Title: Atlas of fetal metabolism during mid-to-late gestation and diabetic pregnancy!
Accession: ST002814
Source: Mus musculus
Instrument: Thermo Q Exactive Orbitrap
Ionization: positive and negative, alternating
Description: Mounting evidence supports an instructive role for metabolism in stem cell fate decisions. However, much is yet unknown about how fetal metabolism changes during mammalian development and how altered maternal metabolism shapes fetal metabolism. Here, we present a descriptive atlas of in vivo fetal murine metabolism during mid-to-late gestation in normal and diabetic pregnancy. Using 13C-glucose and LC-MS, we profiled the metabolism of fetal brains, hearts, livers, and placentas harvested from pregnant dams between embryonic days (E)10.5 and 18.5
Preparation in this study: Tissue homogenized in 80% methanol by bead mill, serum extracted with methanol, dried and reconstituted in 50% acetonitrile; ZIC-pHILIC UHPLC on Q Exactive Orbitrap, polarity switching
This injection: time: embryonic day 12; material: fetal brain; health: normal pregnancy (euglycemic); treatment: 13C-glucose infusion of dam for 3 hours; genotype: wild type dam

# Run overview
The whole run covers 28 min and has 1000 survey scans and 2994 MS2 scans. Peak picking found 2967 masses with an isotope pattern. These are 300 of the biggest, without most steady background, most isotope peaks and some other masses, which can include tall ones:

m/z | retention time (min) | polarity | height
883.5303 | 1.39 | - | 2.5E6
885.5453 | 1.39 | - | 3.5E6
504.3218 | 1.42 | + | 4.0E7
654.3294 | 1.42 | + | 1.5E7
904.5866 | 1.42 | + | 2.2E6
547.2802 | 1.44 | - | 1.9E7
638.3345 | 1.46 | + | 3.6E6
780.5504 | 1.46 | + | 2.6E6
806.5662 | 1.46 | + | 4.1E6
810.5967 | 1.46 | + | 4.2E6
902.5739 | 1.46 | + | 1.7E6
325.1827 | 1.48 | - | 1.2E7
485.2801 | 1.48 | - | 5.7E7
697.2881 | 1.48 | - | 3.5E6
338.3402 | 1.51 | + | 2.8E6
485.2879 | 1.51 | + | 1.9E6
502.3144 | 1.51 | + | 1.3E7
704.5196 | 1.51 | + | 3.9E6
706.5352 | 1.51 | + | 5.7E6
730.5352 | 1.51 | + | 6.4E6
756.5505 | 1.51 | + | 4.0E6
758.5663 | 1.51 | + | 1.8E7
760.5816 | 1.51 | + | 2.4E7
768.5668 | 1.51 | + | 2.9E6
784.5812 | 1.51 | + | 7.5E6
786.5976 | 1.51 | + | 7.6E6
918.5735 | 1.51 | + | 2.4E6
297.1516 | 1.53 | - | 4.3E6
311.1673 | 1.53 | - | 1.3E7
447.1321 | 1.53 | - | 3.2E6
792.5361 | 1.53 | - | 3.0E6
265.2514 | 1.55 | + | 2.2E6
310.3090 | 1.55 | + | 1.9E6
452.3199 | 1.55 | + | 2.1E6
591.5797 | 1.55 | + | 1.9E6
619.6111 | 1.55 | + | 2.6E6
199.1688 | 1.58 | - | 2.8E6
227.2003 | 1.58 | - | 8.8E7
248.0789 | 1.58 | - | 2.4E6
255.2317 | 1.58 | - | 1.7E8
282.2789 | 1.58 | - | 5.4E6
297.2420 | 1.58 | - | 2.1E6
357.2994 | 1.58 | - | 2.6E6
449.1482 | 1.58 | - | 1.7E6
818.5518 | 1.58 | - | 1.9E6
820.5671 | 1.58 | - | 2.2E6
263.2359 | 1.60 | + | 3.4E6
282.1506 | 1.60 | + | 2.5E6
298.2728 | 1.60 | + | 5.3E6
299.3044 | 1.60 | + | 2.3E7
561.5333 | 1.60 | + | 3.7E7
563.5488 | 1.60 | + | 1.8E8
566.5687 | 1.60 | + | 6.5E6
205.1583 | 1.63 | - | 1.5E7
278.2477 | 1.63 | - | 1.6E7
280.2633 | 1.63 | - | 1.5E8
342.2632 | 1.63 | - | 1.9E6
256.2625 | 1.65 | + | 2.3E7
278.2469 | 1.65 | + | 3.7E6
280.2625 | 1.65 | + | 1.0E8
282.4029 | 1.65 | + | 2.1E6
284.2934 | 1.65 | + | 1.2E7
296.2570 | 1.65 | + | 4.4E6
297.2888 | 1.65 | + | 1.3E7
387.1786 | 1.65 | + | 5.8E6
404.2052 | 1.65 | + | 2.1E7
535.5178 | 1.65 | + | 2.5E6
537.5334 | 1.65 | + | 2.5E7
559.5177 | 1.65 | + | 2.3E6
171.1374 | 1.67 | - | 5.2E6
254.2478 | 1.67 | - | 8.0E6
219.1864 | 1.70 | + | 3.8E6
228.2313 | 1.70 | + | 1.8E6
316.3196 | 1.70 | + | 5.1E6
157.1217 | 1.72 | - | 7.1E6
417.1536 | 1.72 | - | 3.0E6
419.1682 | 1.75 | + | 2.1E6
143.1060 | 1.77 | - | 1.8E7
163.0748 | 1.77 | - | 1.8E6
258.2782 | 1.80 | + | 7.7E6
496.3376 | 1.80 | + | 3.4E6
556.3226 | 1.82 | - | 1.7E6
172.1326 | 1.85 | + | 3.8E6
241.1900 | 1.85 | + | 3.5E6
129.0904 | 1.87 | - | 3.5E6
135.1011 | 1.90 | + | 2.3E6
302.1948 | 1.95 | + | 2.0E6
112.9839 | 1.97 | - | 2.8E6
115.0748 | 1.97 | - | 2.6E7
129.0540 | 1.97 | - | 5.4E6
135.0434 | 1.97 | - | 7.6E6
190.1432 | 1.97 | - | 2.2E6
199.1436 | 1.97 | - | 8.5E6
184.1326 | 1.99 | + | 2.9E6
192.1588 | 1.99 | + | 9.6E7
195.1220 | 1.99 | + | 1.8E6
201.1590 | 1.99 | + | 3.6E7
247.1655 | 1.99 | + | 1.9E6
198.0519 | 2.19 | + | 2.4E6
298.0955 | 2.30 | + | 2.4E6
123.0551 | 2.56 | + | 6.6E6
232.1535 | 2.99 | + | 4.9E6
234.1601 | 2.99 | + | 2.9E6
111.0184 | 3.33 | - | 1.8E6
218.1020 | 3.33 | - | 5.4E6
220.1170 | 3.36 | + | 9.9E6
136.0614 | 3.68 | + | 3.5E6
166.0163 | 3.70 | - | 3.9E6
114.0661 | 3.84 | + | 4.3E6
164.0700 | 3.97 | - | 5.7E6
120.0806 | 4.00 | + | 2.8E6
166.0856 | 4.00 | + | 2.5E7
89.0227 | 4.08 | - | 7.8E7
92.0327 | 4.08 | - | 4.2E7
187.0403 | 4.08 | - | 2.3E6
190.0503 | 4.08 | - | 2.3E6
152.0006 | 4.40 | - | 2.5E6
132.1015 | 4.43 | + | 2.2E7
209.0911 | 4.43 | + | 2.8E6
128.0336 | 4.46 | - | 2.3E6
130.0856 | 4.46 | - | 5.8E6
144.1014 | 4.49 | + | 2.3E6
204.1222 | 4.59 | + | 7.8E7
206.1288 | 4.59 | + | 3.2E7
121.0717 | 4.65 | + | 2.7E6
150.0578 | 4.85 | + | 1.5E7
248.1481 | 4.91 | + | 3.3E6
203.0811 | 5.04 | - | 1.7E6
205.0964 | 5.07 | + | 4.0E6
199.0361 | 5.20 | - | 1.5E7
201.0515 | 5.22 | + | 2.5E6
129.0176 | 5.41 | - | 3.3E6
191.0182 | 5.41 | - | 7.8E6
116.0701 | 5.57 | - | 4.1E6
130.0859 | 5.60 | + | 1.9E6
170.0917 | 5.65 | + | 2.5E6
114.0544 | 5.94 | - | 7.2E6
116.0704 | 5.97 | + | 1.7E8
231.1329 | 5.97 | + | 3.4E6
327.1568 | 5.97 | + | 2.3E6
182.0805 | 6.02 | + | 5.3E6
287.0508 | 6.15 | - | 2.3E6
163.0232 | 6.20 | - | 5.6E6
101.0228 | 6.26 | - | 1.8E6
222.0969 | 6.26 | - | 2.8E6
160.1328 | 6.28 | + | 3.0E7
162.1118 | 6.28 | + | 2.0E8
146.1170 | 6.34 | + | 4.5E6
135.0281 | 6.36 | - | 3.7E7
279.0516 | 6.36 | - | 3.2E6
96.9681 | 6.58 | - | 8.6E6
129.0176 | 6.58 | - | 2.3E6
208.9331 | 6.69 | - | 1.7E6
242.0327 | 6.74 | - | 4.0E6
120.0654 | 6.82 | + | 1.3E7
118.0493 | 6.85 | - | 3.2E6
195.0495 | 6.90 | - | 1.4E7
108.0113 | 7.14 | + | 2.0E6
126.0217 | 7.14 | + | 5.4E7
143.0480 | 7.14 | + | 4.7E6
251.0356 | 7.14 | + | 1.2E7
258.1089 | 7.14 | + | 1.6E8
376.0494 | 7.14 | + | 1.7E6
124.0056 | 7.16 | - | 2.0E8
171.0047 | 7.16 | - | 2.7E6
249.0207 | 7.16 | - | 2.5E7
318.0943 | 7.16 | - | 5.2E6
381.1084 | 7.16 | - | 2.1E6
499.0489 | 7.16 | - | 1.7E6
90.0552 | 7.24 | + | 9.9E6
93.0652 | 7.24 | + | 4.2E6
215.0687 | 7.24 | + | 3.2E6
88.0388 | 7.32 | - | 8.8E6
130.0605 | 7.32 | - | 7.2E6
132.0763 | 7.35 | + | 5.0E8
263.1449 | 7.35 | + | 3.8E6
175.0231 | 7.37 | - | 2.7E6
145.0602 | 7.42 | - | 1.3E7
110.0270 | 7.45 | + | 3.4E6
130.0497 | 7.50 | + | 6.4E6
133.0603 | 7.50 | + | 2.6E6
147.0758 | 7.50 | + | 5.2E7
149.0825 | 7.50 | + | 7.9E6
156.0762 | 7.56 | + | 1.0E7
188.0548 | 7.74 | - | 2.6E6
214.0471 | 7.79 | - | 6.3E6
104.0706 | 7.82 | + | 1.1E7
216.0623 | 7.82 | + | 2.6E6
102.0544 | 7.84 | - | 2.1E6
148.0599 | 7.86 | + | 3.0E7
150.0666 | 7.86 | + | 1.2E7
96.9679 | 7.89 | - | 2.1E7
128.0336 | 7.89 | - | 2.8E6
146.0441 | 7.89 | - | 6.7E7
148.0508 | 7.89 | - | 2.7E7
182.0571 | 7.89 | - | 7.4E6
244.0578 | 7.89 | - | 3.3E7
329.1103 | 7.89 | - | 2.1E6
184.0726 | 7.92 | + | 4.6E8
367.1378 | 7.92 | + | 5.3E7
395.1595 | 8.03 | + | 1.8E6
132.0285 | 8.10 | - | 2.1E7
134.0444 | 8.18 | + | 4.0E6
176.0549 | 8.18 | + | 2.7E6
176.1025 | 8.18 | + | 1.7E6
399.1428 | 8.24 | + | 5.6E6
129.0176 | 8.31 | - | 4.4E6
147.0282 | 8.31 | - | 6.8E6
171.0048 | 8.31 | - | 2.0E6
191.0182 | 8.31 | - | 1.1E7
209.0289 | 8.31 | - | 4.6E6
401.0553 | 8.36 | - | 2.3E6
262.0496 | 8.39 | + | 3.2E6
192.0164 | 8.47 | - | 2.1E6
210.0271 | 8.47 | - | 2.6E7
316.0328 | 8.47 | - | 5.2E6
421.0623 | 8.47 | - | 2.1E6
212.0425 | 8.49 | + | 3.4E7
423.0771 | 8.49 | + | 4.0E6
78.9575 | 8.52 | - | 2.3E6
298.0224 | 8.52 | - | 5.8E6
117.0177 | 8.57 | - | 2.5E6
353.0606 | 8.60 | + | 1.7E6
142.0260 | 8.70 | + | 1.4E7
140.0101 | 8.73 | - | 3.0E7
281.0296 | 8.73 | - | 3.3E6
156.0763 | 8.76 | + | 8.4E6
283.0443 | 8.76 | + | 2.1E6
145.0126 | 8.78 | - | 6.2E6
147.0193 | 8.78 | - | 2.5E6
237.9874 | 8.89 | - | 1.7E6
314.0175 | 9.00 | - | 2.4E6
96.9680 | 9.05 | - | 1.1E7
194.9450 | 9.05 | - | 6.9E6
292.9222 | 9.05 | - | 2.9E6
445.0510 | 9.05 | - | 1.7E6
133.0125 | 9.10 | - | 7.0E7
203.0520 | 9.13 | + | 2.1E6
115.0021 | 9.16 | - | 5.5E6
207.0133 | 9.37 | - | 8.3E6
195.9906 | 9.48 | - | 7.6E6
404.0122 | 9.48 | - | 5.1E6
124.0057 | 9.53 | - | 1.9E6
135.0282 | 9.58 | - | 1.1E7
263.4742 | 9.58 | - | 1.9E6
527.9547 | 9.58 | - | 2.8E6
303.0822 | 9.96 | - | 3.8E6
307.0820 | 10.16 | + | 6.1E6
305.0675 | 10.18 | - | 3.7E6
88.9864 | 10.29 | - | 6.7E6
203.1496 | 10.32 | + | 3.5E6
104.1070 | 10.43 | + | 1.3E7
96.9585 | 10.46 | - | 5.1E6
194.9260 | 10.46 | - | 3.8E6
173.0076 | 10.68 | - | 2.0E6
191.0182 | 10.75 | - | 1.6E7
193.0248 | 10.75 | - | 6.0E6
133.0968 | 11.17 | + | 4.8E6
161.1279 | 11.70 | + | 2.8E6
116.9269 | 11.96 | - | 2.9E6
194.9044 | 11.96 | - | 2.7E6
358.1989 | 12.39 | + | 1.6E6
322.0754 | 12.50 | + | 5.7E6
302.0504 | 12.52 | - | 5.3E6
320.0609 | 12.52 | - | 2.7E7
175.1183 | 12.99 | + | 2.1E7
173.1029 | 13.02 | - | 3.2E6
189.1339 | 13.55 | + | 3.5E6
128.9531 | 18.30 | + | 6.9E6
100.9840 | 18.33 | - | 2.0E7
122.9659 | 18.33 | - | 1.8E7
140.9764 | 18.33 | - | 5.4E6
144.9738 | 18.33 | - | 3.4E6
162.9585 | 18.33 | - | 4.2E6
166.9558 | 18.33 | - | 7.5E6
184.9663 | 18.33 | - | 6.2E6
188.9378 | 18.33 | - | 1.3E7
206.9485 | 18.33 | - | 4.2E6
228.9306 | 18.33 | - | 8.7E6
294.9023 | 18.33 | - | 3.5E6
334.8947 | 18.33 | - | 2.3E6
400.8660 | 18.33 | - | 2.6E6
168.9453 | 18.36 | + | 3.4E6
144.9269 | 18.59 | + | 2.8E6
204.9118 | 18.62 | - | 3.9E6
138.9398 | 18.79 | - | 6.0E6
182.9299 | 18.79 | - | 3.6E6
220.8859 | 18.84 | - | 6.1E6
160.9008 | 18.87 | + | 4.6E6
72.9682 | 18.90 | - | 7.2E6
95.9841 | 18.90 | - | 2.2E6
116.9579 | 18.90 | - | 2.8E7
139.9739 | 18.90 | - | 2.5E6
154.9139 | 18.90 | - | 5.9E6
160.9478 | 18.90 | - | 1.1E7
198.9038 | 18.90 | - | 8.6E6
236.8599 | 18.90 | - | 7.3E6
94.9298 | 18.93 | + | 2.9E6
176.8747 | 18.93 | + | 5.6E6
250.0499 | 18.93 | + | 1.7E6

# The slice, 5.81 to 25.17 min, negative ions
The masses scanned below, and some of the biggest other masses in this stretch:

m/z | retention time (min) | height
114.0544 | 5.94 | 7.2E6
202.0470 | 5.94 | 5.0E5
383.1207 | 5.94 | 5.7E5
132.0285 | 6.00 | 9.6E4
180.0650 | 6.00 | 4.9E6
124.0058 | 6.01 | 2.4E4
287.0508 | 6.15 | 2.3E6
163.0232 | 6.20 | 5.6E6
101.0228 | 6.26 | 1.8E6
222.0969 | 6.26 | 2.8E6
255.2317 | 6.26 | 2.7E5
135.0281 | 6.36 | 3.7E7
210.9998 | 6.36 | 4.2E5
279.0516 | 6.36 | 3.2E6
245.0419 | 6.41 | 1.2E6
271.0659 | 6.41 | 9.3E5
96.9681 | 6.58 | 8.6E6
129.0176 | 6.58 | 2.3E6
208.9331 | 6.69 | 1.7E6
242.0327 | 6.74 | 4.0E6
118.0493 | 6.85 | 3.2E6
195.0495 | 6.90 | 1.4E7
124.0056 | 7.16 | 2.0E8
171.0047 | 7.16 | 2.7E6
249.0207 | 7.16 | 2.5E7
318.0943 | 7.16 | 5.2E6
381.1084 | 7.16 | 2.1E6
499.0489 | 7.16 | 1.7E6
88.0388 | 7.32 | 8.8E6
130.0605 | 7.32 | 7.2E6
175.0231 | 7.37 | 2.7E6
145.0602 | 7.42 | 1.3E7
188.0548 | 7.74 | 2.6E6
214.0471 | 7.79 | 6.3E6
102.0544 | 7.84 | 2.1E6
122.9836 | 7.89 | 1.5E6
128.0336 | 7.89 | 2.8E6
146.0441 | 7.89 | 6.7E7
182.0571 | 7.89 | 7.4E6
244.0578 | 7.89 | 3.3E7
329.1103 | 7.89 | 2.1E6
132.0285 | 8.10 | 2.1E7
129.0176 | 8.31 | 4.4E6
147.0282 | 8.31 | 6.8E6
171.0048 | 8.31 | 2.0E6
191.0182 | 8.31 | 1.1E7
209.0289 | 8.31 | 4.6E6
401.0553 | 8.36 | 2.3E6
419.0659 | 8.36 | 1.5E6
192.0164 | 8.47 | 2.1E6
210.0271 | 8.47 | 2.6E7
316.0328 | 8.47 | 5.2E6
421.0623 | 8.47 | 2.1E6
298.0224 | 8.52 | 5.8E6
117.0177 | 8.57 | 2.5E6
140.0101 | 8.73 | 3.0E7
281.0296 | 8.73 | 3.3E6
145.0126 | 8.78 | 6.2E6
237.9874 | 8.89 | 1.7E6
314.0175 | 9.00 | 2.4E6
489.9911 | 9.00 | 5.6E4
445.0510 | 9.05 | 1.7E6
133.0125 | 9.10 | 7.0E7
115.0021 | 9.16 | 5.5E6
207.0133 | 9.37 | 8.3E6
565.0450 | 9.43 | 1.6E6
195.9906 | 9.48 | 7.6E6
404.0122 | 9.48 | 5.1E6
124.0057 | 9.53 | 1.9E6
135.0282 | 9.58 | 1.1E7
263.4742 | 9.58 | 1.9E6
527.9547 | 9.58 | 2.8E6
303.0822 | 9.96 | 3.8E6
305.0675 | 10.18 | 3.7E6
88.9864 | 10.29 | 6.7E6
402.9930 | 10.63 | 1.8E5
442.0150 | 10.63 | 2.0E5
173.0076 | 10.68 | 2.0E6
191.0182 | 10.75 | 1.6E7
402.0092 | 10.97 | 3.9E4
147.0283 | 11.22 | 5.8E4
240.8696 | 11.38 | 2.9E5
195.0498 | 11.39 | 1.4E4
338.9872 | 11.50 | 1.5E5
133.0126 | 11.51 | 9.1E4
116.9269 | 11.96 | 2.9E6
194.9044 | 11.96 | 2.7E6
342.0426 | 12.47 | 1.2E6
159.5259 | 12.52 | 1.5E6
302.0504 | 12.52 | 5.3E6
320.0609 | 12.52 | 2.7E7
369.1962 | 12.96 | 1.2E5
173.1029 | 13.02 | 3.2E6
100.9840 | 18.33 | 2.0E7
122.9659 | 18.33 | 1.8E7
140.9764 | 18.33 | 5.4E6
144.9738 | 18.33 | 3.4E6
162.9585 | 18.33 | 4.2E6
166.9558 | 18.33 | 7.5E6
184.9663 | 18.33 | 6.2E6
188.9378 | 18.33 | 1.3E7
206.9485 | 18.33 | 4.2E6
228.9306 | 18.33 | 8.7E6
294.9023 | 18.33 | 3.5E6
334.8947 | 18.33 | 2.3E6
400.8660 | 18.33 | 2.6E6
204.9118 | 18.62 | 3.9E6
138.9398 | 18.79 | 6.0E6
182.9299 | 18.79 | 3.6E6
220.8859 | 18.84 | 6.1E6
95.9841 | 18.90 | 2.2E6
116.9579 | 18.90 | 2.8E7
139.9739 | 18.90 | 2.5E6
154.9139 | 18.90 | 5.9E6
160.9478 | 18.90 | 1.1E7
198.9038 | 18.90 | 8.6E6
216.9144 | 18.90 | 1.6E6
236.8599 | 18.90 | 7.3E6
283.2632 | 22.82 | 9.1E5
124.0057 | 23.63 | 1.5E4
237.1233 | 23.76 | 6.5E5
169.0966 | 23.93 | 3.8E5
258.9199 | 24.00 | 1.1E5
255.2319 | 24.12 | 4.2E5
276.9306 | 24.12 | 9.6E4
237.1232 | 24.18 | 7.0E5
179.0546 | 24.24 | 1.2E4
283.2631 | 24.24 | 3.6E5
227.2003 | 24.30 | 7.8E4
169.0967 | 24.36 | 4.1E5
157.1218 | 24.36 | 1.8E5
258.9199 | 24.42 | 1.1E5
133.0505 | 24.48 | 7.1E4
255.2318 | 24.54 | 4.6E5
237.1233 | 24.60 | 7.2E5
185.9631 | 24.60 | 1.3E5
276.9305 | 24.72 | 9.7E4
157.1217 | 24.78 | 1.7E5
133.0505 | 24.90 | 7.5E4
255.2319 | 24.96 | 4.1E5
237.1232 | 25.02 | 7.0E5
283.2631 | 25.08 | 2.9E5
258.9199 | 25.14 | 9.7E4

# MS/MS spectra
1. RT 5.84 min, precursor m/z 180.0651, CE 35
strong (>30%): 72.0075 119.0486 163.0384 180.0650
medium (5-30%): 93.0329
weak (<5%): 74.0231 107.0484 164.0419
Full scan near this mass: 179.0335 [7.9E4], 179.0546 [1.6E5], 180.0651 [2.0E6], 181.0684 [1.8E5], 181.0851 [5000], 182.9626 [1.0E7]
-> The ion is C9H10NO3-. A better scan would help confirm this.

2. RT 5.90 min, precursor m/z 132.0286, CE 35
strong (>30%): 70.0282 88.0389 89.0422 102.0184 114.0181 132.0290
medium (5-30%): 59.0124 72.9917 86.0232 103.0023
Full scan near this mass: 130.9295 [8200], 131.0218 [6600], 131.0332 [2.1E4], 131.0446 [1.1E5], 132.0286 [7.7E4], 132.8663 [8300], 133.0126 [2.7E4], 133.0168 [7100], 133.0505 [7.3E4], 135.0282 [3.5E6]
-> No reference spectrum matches. No formula scored well. Precursor loses H2O to 114.0181, CH2O to 102.0184, CO2 to 88.0389, CH2O2 to 86.0232.

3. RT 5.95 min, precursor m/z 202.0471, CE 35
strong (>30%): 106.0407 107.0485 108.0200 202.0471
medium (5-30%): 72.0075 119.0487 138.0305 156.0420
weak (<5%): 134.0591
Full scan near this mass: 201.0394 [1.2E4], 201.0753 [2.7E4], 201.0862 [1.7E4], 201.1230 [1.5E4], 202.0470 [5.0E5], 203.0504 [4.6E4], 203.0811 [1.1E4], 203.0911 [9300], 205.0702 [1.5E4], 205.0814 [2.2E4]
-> Appears at about the same time as scan 1, and the two masses fit one molecule, C9H11NO3, as [M-H]- there and [M+Na-2H]- here. So this ion is probably C9H9NNaO3-.
Peak assignments: m/z 202.0471 C9H9NNaO3- (precursor) | m/z 156.0420 C8H7NNaO-

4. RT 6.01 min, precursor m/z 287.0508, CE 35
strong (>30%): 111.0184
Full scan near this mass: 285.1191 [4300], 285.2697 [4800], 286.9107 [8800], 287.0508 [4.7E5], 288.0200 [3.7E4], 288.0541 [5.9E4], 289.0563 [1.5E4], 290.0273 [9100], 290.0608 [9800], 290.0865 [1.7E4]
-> Best ion formula, uncertain: C10H11N2O8-.

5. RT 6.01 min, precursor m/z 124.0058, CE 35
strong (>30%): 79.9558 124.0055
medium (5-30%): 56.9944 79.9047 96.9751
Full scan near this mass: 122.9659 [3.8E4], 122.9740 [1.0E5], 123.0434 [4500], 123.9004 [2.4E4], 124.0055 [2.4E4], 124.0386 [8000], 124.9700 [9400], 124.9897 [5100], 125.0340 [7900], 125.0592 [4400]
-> Reads as inorganic or metal-containing ion. Confidence 0.65. The spectrum may be mixed.

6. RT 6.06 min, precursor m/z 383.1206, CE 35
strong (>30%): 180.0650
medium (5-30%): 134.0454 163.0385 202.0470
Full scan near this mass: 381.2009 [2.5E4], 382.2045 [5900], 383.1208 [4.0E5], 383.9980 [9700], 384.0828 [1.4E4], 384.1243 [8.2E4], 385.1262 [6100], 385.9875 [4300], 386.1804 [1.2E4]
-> This mass peaks at the same time as that of scan 1, and the two masses fit one molecule, C9H11NO3, as [M-H]- there and [2M+Na-2H]- here. Neutral formula C9H11NO3 ([2M+Na-2H]-); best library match Tyrosine, SMILES NC(Cc1ccc(O)cc1)C(=O)O. (Organic acids and derivatives / Carboxylic acids and derivatives).
Peak assignments: m/z 202.0470 C8H10O6-• | m/z 180.0650 C7H11NNaO3-

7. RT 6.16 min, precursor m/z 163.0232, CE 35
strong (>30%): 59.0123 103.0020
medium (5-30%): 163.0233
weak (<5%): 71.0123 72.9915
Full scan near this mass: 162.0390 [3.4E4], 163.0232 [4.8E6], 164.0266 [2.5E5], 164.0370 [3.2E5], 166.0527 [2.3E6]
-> The ion is C5H7O6-. Some main peaks are unassigned, so the spectrum may be mixed.

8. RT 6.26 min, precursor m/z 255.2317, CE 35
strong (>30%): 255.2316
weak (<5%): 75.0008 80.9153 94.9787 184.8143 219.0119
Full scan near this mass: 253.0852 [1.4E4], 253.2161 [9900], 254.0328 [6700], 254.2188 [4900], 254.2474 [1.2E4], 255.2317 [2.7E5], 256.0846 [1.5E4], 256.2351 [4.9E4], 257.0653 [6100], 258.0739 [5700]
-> Best ion formula, uncertain: C16H31O2-.

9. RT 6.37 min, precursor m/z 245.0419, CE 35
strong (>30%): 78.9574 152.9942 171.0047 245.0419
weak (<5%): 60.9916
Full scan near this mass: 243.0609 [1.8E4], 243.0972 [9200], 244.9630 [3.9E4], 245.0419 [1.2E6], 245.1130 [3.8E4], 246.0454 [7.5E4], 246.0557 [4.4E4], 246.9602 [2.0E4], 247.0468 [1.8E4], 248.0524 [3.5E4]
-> Best ion formula, uncertain: C6H14O8P-. The call may need more than this one scan. Some main peaks are unassigned, so the spectrum may be mixed.

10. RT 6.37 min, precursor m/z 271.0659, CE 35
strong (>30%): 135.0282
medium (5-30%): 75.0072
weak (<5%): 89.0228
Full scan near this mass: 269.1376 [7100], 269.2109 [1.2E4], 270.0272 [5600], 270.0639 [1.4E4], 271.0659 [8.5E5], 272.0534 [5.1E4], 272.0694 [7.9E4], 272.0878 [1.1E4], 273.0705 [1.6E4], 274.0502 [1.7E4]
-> The ion is C8H15O10-. This ion alone may not settle the call. Some main peaks are unassigned, so the spectrum may be mixed.

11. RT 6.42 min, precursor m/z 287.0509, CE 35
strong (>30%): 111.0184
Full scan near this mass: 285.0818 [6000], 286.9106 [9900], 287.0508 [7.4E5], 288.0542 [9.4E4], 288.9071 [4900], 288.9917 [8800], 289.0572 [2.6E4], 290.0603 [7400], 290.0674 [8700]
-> Best ion formula, uncertain: C10H11N2O8-.

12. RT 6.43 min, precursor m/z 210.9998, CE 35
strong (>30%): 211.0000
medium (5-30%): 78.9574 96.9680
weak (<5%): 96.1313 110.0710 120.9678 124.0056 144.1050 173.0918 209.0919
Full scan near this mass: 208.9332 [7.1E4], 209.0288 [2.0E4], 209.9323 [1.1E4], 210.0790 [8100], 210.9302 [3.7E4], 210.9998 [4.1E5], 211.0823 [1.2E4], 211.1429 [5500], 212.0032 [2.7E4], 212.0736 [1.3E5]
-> Best ion formula, uncertain: C5H8O7P-. The call may need more than this one scan.

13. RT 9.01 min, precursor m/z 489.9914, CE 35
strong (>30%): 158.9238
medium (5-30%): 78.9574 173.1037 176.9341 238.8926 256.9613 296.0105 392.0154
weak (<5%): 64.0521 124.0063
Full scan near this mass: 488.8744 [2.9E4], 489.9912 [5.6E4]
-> [M-H]- of Deoxyadenosine triphosphate (C10H16N5O12P3); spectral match. Nc1ncnc2c1ncn2C1CC(O)C(COP(=O)(O)OP(=O)(O)OP(=O)(O)O)O1. Class: Purine nucleotides.
Peak assignments: m/z 392.0154 C10H12N5O8P2- from *P(=O)(O)OP(=O)(O)OCC1OC(n2cnc3c(N)ncnc32)CC1O

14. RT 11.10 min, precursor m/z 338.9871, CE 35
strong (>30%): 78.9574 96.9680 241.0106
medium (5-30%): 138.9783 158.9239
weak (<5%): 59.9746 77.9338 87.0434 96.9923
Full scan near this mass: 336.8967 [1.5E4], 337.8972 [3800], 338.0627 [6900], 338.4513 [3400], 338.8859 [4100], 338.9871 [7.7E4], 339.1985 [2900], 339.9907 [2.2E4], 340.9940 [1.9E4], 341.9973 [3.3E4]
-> Fosfructose, C6H14O12P2, [M-H]-, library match (level 2). SMILES O=P(O)(O)OCC1OC(O)(COP(=O)(O)O)C(O)C1O The spectrum does not separate it from Glucose-1,6-diphosphate (O=P(O)(O)OCC1OC(OP(=O)(O)O)C(O)C(O)C1O). Belongs to Organooxygen compounds.
Peak assignments: m/z 241.0106 C6H10O8P-

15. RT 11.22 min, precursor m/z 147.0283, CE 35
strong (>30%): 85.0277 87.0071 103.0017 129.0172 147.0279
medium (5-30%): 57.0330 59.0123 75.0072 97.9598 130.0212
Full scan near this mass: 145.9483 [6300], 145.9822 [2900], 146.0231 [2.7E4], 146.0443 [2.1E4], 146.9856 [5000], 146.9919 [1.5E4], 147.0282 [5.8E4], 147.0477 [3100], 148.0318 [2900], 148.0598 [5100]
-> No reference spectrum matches. No formula scored well. Precursor loses H2O to 129.0172, C2H4O2 to 87.0071.

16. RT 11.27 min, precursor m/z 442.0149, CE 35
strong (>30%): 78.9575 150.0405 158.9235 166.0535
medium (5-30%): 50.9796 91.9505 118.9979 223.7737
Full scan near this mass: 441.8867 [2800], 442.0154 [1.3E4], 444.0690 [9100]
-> [M-H]- of C10H15N5O11P2, probably Guanosine diphosphate, Nc1nc(=O)c2ncn(C3OC(COP(=O)(O)OP(=O)(O)O)C(O)C3O)c2[nH]1. Some main peaks are unassigned, so the spectrum may be mixed.

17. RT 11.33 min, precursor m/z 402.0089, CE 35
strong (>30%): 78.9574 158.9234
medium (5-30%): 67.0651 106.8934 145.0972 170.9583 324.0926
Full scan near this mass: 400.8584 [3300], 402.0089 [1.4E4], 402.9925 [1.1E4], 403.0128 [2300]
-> The ion is C9H14N3O11P2-. Some main peaks are unassigned, so the spectrum may be mixed.

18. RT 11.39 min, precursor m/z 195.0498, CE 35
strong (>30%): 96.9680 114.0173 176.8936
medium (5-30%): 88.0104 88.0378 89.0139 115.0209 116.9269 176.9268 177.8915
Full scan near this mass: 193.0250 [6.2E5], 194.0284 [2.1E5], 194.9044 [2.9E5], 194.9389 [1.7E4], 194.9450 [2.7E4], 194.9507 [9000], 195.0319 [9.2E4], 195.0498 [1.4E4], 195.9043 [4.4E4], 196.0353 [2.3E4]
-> Best ion formula, uncertain: C6H11O7-. A better scan would help confirm this. The spectrum may be mixed.

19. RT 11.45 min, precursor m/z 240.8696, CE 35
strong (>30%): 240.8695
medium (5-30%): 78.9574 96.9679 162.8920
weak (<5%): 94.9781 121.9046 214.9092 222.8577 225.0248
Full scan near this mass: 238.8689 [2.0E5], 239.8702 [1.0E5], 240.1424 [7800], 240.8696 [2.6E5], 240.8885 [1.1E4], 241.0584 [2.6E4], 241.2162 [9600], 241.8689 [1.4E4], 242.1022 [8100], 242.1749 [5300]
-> Reads as inorganic or metal-containing ion. Confidence 0.80.

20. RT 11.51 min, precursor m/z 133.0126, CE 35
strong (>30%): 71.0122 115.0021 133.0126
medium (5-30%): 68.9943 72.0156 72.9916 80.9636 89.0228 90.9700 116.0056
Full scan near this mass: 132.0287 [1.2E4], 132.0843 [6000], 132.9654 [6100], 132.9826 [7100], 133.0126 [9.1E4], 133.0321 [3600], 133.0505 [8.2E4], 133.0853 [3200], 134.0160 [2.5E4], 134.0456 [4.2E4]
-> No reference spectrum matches. No formula scored well. Precursor loses H2O to 115.0021. The spectrum may be mixed.

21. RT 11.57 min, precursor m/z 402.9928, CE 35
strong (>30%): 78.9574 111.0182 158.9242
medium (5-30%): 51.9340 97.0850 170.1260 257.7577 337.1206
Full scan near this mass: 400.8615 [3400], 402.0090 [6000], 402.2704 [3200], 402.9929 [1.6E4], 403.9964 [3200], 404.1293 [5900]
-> The ion is C9H13N2O12P2-. A better scan would help confirm this. Some main peaks are unassigned, so the spectrum may be mixed.

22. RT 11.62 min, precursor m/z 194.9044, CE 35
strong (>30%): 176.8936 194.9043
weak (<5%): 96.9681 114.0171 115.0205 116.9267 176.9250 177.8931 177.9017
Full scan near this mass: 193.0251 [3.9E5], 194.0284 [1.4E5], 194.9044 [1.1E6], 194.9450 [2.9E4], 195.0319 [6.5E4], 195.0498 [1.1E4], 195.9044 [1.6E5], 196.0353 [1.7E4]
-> Reads as inorganic or metal-containing ion. Confidence 0.80.

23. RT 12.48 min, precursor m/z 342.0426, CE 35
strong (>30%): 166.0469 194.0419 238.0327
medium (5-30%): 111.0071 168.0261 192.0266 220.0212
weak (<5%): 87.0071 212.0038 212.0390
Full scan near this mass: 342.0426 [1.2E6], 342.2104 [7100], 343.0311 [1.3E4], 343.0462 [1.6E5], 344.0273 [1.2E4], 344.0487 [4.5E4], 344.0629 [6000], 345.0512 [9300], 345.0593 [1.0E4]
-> C11H13NNaO10-; most likely C11H15NO10 as [M+Na-2H]-. No structure assigned. Confidence 0.93. Likely class: Carboxylic acids and derivatives. This ion alone may not settle the call.
Peak assignments: m/z 238.0327 C8H9NNaO6- | m/z 220.0212 C8H7NNaO5- | m/z 212.0038 C4H6NO9- | m/z 192.0266 C7H7NNaO4- | m/z 111.0071 C3H4NaO3-

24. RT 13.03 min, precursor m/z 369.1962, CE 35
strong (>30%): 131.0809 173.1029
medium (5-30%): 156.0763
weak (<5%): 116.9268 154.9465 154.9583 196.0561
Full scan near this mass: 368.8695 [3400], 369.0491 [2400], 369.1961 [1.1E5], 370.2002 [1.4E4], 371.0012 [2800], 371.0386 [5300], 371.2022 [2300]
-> The ion is C12H26N8NaO4-. This ion alone may not settle the call. Confidence 0.98.

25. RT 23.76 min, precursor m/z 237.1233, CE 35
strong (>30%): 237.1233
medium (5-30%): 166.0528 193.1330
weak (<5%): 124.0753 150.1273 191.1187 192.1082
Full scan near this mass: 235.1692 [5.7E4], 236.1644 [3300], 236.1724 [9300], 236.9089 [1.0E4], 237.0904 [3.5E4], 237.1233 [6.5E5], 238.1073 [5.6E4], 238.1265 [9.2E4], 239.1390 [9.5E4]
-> Best ion formula, uncertain: C12H17N2O3-.

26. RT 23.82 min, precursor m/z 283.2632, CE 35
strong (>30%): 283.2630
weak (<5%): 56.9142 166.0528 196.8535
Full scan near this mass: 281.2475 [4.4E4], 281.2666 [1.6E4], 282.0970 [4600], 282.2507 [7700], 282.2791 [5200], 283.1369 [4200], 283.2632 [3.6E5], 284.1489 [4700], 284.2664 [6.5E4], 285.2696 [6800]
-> The ion is C18H35O2-.

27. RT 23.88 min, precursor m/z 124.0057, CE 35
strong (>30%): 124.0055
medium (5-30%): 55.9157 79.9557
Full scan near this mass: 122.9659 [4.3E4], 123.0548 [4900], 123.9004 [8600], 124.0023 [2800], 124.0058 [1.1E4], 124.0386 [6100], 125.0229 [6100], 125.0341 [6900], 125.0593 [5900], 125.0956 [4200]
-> Reads as inorganic or metal-containing ion. A better scan would help confirm this. Confidence 0.76. The spectrum may be mixed.

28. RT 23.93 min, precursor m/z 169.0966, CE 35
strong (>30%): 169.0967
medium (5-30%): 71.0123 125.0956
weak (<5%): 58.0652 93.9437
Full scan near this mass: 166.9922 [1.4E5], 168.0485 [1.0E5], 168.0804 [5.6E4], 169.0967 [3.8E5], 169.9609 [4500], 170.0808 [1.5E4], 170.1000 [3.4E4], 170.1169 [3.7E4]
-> The ion is C8H13N2O2-. A better scan would help confirm this.

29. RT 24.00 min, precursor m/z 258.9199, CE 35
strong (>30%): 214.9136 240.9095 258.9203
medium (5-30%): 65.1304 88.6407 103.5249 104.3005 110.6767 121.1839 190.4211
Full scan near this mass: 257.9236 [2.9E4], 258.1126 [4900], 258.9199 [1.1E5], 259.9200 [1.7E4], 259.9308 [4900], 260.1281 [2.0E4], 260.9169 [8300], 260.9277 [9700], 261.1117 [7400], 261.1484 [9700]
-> Reads as inorganic or metal-containing ion. Confidence 0.80.

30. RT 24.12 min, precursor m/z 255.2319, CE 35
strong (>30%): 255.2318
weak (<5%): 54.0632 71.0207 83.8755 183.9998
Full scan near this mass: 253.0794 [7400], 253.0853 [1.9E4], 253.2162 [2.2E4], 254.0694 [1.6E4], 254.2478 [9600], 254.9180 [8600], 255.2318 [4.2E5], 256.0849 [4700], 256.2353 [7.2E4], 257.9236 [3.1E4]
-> The ion is C16H31O2-.

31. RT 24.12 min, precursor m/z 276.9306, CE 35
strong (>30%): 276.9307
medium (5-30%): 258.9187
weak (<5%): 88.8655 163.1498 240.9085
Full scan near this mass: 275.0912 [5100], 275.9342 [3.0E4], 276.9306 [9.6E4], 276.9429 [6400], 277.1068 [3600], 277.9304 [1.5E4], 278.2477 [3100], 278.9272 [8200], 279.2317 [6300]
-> Reads as inorganic or metal-containing ion. Confidence 0.65.

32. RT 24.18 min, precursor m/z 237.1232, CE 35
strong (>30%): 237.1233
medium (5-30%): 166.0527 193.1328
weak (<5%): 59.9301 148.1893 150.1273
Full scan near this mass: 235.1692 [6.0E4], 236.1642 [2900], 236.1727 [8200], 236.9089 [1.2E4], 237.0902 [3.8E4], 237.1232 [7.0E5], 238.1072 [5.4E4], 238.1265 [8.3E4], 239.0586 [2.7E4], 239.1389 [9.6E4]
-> Best ion formula, uncertain: C12H17N2O3-.

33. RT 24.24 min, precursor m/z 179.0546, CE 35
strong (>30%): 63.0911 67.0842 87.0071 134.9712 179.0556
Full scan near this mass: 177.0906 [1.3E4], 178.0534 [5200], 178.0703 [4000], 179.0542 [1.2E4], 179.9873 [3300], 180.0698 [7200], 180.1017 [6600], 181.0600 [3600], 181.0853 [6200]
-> Best ion formula, uncertain: C6H11O6-. A better scan would help confirm this. Some main peaks are unassigned, so the spectrum may be mixed.

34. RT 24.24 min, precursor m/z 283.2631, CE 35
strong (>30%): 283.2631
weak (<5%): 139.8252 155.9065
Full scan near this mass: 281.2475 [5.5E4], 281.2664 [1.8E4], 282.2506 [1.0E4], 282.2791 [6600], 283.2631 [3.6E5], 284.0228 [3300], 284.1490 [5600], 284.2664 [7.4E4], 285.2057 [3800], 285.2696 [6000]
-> The ion is C18H35O2-. A better scan would help confirm this.

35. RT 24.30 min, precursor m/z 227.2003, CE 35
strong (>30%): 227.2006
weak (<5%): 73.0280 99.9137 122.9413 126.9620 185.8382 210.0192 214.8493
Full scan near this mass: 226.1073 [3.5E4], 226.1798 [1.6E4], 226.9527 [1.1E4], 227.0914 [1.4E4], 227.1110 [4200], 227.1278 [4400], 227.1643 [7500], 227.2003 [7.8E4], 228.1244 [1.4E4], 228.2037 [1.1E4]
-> Best ion formula, uncertain: C14H27O2-. A better scan would help confirm this.

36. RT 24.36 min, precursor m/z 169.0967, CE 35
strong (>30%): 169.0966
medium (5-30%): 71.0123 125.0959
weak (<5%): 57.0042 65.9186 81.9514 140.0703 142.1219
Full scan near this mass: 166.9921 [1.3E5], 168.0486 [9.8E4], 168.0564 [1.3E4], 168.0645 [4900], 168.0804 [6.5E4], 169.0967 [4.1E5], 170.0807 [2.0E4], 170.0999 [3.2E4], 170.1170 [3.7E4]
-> The ion is C8H13N2O2-. A better scan would help confirm this.

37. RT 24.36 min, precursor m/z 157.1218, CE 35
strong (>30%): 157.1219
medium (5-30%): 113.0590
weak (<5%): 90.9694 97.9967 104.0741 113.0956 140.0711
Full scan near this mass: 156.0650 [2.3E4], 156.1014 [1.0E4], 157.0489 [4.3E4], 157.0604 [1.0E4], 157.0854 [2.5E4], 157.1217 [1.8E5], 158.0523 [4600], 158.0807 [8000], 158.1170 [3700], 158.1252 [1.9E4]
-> Best ion formula, uncertain: C9H17O2-. A better scan would help confirm this.

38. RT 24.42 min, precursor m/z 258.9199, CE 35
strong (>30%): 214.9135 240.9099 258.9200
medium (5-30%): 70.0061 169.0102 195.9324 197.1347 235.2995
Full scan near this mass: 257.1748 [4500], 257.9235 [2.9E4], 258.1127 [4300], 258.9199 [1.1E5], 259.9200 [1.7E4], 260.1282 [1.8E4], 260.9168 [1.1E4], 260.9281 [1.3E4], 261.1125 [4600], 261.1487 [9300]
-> Reads as inorganic or metal-containing ion. A better scan would help confirm this. Confidence 0.78.

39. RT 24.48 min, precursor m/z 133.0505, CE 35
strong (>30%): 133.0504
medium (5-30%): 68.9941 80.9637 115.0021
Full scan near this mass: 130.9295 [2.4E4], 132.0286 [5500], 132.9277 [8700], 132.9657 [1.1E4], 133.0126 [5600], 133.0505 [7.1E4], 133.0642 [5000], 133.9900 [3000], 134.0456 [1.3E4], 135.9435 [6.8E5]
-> The ion is C5H9O4-. A better scan would help confirm this.

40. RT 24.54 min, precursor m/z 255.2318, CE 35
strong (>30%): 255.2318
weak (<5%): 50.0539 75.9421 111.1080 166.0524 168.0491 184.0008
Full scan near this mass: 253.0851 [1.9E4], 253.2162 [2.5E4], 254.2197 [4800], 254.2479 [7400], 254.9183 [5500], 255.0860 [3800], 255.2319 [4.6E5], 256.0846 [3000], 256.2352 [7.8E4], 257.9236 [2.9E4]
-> Best ion formula, uncertain: C16H31O2-.

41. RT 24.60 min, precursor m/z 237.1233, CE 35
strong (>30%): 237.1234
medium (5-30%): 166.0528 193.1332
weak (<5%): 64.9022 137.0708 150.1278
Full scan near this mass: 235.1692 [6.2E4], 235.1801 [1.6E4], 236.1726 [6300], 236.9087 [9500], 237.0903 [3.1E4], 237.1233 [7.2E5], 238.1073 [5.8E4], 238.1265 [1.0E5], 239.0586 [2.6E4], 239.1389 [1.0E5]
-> Best ion formula, uncertain: C12H17N2O3-.

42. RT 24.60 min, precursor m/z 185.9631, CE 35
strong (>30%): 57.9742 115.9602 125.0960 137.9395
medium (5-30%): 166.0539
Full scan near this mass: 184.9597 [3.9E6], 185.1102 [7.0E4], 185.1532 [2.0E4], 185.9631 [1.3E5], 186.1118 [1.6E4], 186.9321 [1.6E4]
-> Reads as inorganic or metal-containing ion. Confidence 0.80.

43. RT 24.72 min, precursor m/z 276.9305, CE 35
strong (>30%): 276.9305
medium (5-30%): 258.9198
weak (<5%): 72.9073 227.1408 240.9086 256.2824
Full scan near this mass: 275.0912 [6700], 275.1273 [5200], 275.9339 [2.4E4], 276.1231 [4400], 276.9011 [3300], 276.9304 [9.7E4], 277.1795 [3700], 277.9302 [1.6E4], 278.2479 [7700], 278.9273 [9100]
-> Reads as inorganic or metal-containing ion. Confidence 0.65.

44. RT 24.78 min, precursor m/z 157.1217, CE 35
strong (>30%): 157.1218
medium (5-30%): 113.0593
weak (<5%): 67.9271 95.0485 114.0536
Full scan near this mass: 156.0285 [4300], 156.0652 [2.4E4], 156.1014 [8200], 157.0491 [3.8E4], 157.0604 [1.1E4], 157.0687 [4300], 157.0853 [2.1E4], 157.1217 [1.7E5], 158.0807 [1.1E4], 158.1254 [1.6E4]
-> The ion is C9H17O2-. A better scan would help confirm this.

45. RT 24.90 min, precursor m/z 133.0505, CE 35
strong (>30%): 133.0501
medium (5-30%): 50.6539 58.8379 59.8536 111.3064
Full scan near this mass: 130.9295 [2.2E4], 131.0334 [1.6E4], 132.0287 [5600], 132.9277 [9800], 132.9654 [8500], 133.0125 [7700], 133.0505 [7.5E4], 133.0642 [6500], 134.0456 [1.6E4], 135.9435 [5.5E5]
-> The ion is C5H9O4-. A better scan would help confirm this.

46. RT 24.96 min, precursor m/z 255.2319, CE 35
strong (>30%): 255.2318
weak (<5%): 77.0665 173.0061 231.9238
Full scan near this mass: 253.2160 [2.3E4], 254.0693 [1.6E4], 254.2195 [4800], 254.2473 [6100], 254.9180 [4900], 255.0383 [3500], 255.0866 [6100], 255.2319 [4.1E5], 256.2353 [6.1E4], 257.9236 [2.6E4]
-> The ion is C16H31O2-.

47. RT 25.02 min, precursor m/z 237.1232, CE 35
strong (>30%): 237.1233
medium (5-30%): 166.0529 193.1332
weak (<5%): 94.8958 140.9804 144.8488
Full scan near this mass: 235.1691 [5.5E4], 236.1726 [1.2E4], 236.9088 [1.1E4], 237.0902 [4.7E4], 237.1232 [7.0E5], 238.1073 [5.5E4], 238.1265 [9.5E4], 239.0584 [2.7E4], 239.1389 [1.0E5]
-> Best ion formula, uncertain: C12H17N2O3-. A better scan would help confirm this.

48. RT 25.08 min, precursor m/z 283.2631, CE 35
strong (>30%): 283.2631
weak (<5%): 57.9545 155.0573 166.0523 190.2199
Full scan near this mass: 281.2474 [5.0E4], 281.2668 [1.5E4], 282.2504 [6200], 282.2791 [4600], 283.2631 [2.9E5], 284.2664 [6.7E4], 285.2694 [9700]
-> The ion is C18H35O2-.

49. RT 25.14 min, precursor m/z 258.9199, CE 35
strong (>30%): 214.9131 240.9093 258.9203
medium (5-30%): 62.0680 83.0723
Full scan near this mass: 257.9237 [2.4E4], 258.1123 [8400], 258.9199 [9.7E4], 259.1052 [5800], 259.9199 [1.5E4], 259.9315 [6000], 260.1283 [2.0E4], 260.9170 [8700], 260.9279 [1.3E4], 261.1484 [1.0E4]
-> Reads as inorganic or metal-containing ion. Confidence 0.65.

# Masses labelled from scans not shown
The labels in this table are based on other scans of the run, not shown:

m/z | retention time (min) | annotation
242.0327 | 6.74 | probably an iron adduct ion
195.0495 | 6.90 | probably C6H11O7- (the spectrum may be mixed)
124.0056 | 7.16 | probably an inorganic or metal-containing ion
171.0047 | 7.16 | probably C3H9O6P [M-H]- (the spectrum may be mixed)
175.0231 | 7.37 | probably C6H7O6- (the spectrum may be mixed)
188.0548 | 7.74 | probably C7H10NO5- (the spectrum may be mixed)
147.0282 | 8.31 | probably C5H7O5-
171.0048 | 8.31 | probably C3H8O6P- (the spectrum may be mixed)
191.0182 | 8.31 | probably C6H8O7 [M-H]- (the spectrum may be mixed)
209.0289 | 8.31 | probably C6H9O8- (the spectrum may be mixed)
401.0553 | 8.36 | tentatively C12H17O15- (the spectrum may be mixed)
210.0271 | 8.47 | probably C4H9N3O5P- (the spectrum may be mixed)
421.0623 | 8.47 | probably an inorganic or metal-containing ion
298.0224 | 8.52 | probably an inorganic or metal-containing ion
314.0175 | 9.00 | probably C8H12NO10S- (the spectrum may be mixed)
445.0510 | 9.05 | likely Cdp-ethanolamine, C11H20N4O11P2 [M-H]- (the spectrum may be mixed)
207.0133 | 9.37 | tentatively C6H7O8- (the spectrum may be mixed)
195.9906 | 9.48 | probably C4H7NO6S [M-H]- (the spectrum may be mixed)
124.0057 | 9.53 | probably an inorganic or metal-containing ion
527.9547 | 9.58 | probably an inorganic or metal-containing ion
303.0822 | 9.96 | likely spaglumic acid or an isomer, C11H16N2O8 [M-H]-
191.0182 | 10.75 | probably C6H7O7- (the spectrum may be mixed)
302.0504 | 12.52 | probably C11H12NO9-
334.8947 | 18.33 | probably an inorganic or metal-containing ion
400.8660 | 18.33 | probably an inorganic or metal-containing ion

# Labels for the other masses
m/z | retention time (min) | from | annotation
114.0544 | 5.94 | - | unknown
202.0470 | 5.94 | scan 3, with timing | probably [M+Na-2H]- of the molecule that gives 383.1207 (putatively Tyrosine)
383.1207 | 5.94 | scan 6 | putatively Tyrosine, C9H11NO3 [2M+Na-2H]-
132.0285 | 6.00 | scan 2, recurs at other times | unknown (perhaps background, or a peak's tail)
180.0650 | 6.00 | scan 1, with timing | probably [M-H]- of the molecule that gives 383.1207 (putatively Tyrosine)
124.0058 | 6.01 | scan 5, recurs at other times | probably an inorganic or metal-containing ion (perhaps background, or a peak's tail)
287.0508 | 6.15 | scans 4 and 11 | tentatively C10H11N2O8-
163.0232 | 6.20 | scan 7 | probably C5H7O6- (the spectrum may be mixed)
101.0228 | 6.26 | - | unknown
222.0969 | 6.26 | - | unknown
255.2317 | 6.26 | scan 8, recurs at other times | tentatively C16H31O2- (perhaps background, or a peak's tail)
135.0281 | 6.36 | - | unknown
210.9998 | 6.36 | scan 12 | tentatively C5H8O7P-
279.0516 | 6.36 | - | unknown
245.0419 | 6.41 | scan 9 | tentatively C6H14O8P- (the spectrum may be mixed)
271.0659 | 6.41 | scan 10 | probably C8H15O10- (the spectrum may be mixed)
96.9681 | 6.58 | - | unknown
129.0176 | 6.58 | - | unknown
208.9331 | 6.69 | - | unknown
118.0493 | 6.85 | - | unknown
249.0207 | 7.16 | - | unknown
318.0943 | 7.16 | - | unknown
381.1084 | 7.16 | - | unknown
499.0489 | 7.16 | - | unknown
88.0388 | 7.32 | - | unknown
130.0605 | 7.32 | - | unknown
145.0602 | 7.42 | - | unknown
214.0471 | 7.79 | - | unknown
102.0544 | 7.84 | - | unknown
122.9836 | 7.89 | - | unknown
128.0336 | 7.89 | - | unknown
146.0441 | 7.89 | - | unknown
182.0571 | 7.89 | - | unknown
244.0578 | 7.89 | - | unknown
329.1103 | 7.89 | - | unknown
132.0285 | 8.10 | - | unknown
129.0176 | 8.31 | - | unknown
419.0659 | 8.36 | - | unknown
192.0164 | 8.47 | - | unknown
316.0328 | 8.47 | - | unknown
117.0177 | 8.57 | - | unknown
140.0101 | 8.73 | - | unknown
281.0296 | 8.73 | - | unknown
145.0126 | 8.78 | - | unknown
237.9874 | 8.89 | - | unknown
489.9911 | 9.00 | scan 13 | putatively Deoxyadenosine triphosphate, C10H16N5O12P3 [M-H]-
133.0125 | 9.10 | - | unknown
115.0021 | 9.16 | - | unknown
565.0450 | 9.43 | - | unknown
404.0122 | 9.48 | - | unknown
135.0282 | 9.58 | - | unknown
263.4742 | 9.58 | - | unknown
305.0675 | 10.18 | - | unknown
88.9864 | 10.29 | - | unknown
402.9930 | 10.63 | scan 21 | probably C9H13N2O12P2- (the spectrum may be mixed)
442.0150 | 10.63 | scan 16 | likely Guanosine diphosphate, C10H15N5O11P2 [M-H]- (the spectrum may be mixed)
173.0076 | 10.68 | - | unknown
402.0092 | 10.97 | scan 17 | probably C9H14N3O11P2- (the spectrum may be mixed)
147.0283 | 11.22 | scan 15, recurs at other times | unknown (perhaps background, or a peak's tail)
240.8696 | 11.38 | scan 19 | probably an inorganic or metal-containing ion
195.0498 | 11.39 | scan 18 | tentatively C6H11O7- (the spectrum may be mixed)
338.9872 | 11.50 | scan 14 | putatively Fosfructose or an isomer, C6H14O12P2 [M-H]-
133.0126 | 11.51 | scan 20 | unknown
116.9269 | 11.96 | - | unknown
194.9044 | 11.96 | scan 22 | probably an inorganic or metal-containing ion
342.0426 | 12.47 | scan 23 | probably C11H15NO10 [M+Na-2H]-
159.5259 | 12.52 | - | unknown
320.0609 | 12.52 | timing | probably [M-H]- of the molecule that gives 342.0426 (C11H15NO10)
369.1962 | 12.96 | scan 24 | probably C12H26N8NaO4-
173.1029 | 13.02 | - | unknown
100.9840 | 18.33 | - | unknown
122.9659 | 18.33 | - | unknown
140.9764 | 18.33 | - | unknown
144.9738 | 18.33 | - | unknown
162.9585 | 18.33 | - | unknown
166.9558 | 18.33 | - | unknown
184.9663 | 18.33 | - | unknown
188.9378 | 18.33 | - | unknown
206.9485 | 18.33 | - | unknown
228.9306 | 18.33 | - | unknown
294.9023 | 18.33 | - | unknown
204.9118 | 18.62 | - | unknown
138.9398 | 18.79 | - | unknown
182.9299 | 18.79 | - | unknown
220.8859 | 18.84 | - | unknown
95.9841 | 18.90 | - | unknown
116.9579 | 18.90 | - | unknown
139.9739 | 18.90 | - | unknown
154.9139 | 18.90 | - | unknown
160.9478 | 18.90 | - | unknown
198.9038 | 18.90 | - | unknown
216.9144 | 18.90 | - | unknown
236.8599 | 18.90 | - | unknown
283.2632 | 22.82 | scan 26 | probably C18H35O2-
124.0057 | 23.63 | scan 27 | probably an inorganic or metal-containing ion
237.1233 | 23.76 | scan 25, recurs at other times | tentatively C12H17N2O3- (perhaps background, or a peak's tail)
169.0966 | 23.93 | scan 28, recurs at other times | probably C8H13N2O2- (perhaps background, or a peak's tail)
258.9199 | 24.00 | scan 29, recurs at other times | probably an inorganic or metal-containing ion (perhaps background, or a peak's tail)
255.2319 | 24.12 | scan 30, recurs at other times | probably C16H31O2- (perhaps background, or a peak's tail)
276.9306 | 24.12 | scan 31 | probably an inorganic or metal-containing ion
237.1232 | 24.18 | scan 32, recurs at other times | tentatively C12H17N2O3- (perhaps background, or a peak's tail)
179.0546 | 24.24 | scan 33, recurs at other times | tentatively C6H11O6- (the spectrum may be mixed) (perhaps background, or a peak's tail)
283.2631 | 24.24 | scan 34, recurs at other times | probably C18H35O2- (perhaps background, or a peak's tail)
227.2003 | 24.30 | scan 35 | tentatively C14H27O2-
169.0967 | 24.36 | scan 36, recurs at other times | probably C8H13N2O2- (perhaps background, or a peak's tail)
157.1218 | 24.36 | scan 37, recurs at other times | tentatively C9H17O2- (perhaps background, or a peak's tail)
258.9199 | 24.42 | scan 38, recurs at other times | probably an inorganic or metal-containing ion (perhaps background, or a peak's tail)
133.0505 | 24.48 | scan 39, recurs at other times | probably C5H9O4- (perhaps background, or a peak's tail)
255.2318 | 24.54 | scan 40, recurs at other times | tentatively C16H31O2- (perhaps background, or a peak's tail)
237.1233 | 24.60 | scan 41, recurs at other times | tentatively C12H17N2O3- (perhaps background, or a peak's tail)
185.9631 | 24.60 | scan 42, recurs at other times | probably an inorganic or metal-containing ion (perhaps background, or a peak's tail)
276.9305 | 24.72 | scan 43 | probably an inorganic or metal-containing ion
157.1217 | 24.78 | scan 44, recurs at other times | probably C9H17O2- (perhaps background, or a peak's tail)
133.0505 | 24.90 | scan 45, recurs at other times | probably C5H9O4- (perhaps background, or a peak's tail)
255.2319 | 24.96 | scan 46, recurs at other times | probably C16H31O2- (perhaps background, or a peak's tail)
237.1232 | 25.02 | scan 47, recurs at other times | tentatively C12H17N2O3- (perhaps background, or a peak's tail)
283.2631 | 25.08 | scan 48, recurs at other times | probably C18H35O2- (perhaps background, or a peak's tail)
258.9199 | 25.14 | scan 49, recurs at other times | probably an inorganic or metal-containing ion (perhaps background, or a peak's tail)

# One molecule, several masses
- At 5.94 min, 3 masses probably come from one molecule, putatively Tyrosine (C9H11NO3): 383.1207 [2M+Na-2H]-, 180.0650 [M-H]- and 202.0470 [M+Na-2H]-.
- At 12.47 min, 2 masses probably come from one molecule, C11H15NO10: 342.0426 [M+Na-2H]- and 320.0609 [M-H]-.